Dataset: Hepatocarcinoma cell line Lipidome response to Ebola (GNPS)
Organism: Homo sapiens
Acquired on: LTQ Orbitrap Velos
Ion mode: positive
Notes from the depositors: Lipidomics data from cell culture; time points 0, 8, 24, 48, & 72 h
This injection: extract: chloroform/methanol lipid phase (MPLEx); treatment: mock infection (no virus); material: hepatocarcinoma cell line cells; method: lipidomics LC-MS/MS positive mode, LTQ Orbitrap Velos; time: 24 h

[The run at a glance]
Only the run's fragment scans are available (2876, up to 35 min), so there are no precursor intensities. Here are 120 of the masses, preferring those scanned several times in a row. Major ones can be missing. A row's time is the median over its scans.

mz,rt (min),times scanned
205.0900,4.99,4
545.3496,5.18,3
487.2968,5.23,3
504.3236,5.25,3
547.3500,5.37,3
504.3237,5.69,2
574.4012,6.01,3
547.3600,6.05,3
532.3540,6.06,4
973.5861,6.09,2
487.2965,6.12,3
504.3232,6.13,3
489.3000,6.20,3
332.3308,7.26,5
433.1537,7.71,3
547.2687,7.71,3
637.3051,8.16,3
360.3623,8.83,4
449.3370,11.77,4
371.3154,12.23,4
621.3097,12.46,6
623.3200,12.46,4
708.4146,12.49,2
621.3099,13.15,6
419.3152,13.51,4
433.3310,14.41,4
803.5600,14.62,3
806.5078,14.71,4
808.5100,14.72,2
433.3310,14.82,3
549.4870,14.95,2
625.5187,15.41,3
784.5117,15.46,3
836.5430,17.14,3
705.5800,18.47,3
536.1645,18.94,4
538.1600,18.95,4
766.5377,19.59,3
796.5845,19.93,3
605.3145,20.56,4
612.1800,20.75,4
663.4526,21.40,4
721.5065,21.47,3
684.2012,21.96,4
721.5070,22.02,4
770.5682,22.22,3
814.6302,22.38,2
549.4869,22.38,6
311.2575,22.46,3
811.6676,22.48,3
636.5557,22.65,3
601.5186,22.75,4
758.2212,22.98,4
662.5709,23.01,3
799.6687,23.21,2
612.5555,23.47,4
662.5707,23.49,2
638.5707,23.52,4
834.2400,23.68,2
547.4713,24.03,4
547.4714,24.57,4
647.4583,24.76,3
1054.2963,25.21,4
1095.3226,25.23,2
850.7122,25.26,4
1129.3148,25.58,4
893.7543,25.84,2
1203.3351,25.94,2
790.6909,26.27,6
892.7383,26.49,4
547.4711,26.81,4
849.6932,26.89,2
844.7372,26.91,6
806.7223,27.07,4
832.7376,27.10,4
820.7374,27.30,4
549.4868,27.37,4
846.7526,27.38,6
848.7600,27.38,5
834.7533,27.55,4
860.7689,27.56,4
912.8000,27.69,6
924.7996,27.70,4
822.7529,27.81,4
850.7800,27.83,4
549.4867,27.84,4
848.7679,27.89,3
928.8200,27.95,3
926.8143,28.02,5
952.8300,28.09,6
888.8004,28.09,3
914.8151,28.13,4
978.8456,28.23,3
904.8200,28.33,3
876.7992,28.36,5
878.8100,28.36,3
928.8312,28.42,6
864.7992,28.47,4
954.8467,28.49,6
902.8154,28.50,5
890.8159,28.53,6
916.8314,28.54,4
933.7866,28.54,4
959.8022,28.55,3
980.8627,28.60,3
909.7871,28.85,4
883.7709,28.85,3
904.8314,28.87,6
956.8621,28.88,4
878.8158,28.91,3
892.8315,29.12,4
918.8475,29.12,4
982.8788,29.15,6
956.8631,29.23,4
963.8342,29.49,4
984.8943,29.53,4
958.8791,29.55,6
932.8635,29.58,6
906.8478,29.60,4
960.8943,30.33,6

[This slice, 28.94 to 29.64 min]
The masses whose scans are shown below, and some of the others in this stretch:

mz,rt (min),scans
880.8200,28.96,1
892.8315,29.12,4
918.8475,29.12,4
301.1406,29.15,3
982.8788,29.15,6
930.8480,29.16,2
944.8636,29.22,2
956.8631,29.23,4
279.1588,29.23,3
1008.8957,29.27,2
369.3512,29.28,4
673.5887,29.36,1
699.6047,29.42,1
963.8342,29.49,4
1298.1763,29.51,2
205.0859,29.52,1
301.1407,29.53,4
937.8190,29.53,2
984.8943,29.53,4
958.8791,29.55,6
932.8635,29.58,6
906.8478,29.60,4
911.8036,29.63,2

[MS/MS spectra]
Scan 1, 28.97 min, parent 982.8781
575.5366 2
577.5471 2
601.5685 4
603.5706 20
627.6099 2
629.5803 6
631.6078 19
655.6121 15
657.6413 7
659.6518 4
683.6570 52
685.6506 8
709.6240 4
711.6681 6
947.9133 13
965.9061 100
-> Ion formula probably C63H116NO6+. A better scan would help confirm this. Some main peaks are unassigned, so the spectrum may be mixed.

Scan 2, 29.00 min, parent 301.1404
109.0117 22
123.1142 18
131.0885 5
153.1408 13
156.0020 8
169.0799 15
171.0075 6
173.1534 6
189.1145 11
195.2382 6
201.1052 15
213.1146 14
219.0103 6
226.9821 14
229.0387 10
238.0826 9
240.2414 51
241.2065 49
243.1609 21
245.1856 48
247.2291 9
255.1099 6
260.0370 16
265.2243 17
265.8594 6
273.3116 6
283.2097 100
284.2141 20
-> The ion is C16H22NaO4+. Another ion of the same compound would help confirm this. Some main peaks are unassigned, so the spectrum may be mixed.

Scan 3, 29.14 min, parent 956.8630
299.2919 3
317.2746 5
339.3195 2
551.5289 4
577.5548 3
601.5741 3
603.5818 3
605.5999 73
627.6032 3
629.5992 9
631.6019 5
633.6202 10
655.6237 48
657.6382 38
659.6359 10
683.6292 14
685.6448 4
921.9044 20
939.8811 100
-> Ion formula probably C61H114NO6+. A better scan would help confirm this. Confidence 0.78.
Fragment ions:
659.6359 C44H83O3+
657.6382 C41H85O5+
655.6237 C41H83O5+
633.6202 C42H81O3+
631.6019 C42H79O3+
605.5999 C44H77+

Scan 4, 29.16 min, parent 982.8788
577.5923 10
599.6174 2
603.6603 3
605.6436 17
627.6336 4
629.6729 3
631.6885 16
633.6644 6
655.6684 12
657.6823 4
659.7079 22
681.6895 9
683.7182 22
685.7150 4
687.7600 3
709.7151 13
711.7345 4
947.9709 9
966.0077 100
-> Ion formula probably C63H116NO6+.

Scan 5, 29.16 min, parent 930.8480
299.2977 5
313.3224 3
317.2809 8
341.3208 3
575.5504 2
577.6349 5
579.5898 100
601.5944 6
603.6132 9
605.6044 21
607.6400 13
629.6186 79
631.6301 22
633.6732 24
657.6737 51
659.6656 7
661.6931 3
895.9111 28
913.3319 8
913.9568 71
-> The ion is C59H112NO6+.

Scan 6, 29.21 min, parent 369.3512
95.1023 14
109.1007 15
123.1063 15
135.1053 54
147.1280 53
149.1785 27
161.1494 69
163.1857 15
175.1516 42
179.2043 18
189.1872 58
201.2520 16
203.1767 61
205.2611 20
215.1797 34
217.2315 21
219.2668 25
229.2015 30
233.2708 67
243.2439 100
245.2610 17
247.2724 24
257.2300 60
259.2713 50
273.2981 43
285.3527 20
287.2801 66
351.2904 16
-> Ion formula probably C27H45+. A better scan would help confirm this. Some main peaks are unassigned, so the spectrum may be mixed.

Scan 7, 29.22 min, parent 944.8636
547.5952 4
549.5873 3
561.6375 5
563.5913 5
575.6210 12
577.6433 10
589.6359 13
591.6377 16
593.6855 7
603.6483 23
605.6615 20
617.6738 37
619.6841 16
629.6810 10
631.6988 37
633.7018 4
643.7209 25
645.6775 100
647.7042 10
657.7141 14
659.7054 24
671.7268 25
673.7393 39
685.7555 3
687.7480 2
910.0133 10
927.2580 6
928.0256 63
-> Ion formula probably C60H114NO6+.

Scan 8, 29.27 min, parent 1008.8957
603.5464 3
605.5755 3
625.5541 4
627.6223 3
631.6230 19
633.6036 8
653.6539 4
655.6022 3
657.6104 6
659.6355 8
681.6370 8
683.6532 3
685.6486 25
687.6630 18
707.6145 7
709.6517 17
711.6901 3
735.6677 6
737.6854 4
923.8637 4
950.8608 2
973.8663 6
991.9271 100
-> Ion formula probably C65H118NO6+. Some main peaks are unassigned, so the spectrum may be mixed.

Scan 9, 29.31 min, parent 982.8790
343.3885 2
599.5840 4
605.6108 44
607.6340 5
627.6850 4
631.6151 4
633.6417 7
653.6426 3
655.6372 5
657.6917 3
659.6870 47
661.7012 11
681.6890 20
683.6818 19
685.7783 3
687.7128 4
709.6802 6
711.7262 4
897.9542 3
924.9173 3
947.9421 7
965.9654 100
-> Ion formula probably C63H116NO6+.

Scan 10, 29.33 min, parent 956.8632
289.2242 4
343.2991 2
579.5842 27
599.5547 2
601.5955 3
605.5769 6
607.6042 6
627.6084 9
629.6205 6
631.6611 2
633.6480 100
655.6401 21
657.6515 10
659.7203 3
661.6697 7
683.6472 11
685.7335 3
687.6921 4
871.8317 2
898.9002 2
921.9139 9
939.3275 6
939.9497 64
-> Ion formula probably C61H114NO6+.

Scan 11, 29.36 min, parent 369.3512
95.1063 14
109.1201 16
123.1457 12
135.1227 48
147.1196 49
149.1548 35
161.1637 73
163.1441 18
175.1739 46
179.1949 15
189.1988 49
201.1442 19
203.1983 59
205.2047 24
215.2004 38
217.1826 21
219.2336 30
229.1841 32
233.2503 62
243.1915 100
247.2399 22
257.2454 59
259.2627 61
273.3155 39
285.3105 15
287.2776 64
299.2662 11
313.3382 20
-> The ion is C27H45+. A better scan would help confirm this. Some main peaks are unassigned, so the spectrum may be mixed.

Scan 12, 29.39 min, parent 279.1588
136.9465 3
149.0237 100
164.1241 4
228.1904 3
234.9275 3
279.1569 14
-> Likely formula C16H22O4 ([M+H]+, ion C16H23O4+). Confidence 0.77.
Structure candidates for C16H22O4 [M+H]+, most likely first:
Dibutyl phthalate, CCCCOC(=O)c1ccccc1C(=O)OCCCC 0.27
Octyl hydrogen phthalate, CCCCCCCCOC(=O)c1ccccc1C(=O)O 0.08
Diisobutyl phthalate, CC(C)COC(=O)c1ccccc1C(=O)OCC(C)C 0.08
not listed 0.57
Fragment ions:
279.1569 precursor
149.0237 C8H5O3+ (loss of C8H18O)

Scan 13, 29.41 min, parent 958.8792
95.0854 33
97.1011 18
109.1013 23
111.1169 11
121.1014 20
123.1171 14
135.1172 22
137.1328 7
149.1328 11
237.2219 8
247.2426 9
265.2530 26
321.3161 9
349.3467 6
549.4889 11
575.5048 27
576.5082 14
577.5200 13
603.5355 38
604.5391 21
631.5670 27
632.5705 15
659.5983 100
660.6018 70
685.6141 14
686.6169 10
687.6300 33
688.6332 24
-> Level 3: TG 58:3 | C61H112O6 | [M+NH4]+.
Fragment ions:
687.6300 C45H83O4+
685.6141 C45H81O4+
659.5983 C43H79O4+
631.5670 C41H75O4+
603.5355 C39H71O4+
577.5200 C37H69O4+
575.5048 C37H67O4+
549.4889 C35H65O4+
349.3467 C24H45O+
321.3161 C22H41O+
265.2530 C18H33O+
247.2426 C18H31+
237.2219 C16H29O+
149.1328 C11H17+
137.1328 C10H17+
135.1172 C10H15+
123.1171 C9H15+
121.1014 C9H13+
111.1169 C8H15+
109.1013 C8H13+
97.1011 C7H13+
95.0854 C7H11+

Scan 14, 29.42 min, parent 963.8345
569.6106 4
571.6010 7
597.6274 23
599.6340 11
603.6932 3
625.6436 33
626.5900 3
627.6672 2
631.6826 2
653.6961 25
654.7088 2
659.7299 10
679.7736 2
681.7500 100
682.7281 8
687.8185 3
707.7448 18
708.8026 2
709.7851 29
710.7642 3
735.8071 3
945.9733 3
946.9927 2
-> Appears at about the same time as scan 13, and together they fit one molecule, C61H112O6, as [M+NH4]+ there and [M+Na]+ here. So this ion is probably C61H112NaO6+.

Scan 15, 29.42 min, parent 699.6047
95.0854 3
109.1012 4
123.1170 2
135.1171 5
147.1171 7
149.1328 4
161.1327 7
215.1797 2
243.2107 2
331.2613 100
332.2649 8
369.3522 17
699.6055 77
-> Probably CE 20:2, C47H80O2, as [M+Na]+. Confidence 0.71.
Fragment ions:
699.6055 precursor
369.3522 C27H45+
331.2613 C20H36NaO2+
161.1327 C12H17+
147.1171 C11H15+
135.1171 C10H15+

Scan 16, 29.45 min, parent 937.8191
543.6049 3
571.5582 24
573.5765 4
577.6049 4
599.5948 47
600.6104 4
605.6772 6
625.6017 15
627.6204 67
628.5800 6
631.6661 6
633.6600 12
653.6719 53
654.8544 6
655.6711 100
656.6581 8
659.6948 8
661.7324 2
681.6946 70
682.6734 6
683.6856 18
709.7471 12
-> Likely formula C59H110O6 ([M+Na]+, ion C59H110NaO6+). A better scan would help confirm this. Confidence 0.87.
Fragment ions:
709.7471 C47H97O3+
681.6946 C48H89O+
655.6711 C44H88NaO+
599.5948 C38H79O4+

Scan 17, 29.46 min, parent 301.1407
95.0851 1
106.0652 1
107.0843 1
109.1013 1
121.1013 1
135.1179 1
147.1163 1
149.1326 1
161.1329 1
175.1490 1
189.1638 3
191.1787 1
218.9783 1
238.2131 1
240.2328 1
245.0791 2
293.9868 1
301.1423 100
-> [M+Na]+ of C16H22O4; a weak lead is Dibutyl phthalate, CCCCOC(=O)c1ccccc1C(=O)OCCCC or something close to it. Confidence 0.53.
Structure candidates for C16H22O4 [M+Na]+, most likely first:
Dibutyl phthalate, CCCCOC(=O)c1ccccc1C(=O)OCCCC 0.37
Dibutyl terephthalate, CCCCOC(=O)c1ccc(C(=O)OCCCC)cc1 0.05
Diisobutyl phthalate, CC(C)COC(=O)c1ccccc1C(=O)OCC(C)C 0.03
not listed 0.55
Fragment ions:
301.1423 precursor
245.0791 C12H14NaO4+ (loss of C4H8)
189.1638 C14H21+ (loss of C2HNaO4)
175.1490 C13H19+ (loss of C3H3NaO4)
161.1329 C12H17+ (loss of C4H5NaO4)
149.1326 C11H17+ (loss of C5H5NaO4)
147.1163 C11H15+ (loss of C5H7NaO4)
135.1179 C10H15+ (loss of C6H7NaO4)
121.1013 C9H13+ (loss of C7H9NaO4)
109.1013 C8H13+ (loss of C8H9NaO4)
95.0851 C7H11+

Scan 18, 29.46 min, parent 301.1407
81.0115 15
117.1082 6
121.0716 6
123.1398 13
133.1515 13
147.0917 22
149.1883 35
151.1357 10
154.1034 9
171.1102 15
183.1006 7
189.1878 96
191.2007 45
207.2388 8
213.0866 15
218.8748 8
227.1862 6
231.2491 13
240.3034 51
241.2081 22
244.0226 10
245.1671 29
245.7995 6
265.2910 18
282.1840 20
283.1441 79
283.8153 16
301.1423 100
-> Ion formula probably C16H22NaO4+. A better scan would help confirm this. Some main peaks are unassigned, so the spectrum may be mixed.

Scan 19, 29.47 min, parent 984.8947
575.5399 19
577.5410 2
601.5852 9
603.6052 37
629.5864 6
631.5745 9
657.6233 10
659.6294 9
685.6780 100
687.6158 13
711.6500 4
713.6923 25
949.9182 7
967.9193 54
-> Ion formula probably C63H118NO6+.

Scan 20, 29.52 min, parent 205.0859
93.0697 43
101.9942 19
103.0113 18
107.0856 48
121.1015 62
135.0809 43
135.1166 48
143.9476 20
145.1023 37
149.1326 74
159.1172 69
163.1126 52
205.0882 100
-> The ion is C12H13O3+. A better scan would help confirm this.

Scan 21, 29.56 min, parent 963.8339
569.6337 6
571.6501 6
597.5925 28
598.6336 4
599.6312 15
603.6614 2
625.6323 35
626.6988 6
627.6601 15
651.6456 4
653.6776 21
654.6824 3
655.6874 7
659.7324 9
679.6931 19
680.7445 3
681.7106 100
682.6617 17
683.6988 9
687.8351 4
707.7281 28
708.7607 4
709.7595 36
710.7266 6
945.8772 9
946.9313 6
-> Comes out with scan 13, and together they fit one molecule, C61H112O6, as [M+NH4]+ there and [M+Na]+ here. So this ion is probably C61H112NaO6+.
Fragment ions:
707.7281 C47H95O3+
681.7106 C45H93O3+
597.5925 C40H78NaO+

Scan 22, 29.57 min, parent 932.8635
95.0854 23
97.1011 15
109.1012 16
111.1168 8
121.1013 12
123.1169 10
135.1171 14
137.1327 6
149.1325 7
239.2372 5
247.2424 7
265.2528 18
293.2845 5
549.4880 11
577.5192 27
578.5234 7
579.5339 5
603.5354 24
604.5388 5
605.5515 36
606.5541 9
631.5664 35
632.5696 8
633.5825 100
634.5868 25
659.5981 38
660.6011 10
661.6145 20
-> Elutes with scan 16, and the two masses fit one molecule, C59H110O6, as [M+Na]+ there and [M+NH4]+ here. [M+NH4]+ of TG 56:2, C59H110O6 (rule-based lipid annotation).
Fragment ions:
661.6145 C43H81O4+
659.5981 C43H79O4+
633.5825 C41H77O4+
631.5664 C41H75O4+
605.5515 C39H73O4+
603.5354 C39H71O4+
579.5339 C37H71O4+
577.5192 C37H69O4+
549.4880 C35H65O4+
293.2845 C20H37O+
265.2528 C18H33O+
247.2424 C18H31+
239.2372 C16H31O+
149.1325 C11H17+
137.1327 C10H17+
135.1171 C10H15+
123.1169 C9H15+
121.1013 C9H13+
111.1168 C8H15+
109.1012 C8H13+
97.1011 C7H13+
95.0854 C7H11+

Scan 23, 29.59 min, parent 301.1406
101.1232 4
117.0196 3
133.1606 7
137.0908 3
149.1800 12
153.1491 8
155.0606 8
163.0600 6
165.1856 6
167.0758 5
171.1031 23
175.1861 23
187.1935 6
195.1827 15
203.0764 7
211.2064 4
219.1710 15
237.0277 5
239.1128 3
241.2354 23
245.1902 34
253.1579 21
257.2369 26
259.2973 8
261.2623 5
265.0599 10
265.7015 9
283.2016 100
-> Ion formula probably C16H22NaO4+. A better scan would help confirm this. Some main peaks are unassigned, so the spectrum may be mixed.

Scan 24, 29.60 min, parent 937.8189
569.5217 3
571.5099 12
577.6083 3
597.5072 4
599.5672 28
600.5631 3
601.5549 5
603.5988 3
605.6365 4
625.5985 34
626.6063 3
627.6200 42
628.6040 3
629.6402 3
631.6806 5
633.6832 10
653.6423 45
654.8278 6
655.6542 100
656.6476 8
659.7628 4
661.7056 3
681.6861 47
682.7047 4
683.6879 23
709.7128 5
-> Comes out with scan 22, and together they fit one molecule, C59H110O6, as [M+NH4]+ there and [M+Na]+ here. So this ion is probably C59H110NaO6+.

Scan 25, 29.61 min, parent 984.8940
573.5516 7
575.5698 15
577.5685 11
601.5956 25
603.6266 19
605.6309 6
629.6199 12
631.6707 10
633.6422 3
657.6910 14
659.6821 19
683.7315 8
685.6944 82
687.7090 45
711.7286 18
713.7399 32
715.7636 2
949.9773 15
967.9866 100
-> Ion formula probably C63H118NO6+.

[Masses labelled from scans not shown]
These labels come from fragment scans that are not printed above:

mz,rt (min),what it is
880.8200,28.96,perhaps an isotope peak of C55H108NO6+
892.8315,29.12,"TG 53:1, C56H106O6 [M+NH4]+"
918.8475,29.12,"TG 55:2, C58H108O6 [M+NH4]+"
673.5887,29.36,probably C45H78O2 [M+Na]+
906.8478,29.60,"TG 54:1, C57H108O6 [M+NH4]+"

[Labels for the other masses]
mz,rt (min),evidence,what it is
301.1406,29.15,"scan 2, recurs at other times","probably C16H22NaO4+ (the spectrum may be mixed) (perhaps background, or a peak's tail)"
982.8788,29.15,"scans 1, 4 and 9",tentatively C63H116NO6+ (the spectrum may be mixed)
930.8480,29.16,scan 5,probably C59H112NO6+
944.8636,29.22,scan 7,tentatively C60H114NO6+
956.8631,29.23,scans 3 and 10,tentatively C61H114NO6+
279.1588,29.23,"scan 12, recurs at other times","probably C16H22O4 [M+H]+ (perhaps background, or a peak's tail)"
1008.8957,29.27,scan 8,tentatively C65H118NO6+ (the spectrum may be mixed)
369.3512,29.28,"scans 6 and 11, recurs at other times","tentatively C27H45+ (the spectrum may be mixed) (perhaps background, or a peak's tail)"
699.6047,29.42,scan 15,"likely CE 20:2, C47H80O2 [M+Na]+"
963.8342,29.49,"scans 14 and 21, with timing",probably [M+Na]+ of the molecule that gives 958.8791 (TG 58:3)
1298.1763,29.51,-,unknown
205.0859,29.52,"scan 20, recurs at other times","probably C12H13O3+ (perhaps background, or a peak's tail)"
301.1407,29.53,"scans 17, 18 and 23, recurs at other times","tentatively Dibutyl phthalate or an isomer, C16H22O4 [M+Na]+, usually a lab contaminant (perhaps background, or a peak's tail)"
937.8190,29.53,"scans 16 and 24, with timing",probably [M+Na]+ of the molecule that gives 932.8635 (TG 56:2)
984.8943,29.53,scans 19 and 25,tentatively C63H118NO6+
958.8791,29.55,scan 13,"TG 58:3, C61H112O6 [M+NH4]+"
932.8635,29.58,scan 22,"TG 56:2, C59H110O6 [M+NH4]+"
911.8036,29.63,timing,probably [M+Na]+ of the molecule that gives 906.8478 (TG 54:1)

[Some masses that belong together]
- At 29.55 min, 2 masses probably come from one molecule, TG 58:3 (C61H112O6): 958.8791 [M+NH4]+ and 963.8342 [M+Na]+.
- At 29.58 min, 2 masses probably come from one molecule, TG 56:2 (C59H110O6): 932.8635 [M+NH4]+ and 937.8190 [M+Na]+.
- At 29.60 min, 2 masses probably come from one molecule, TG 54:1 (C57H108O6): 906.8478 [M+NH4]+ and 911.8036 [M+Na]+.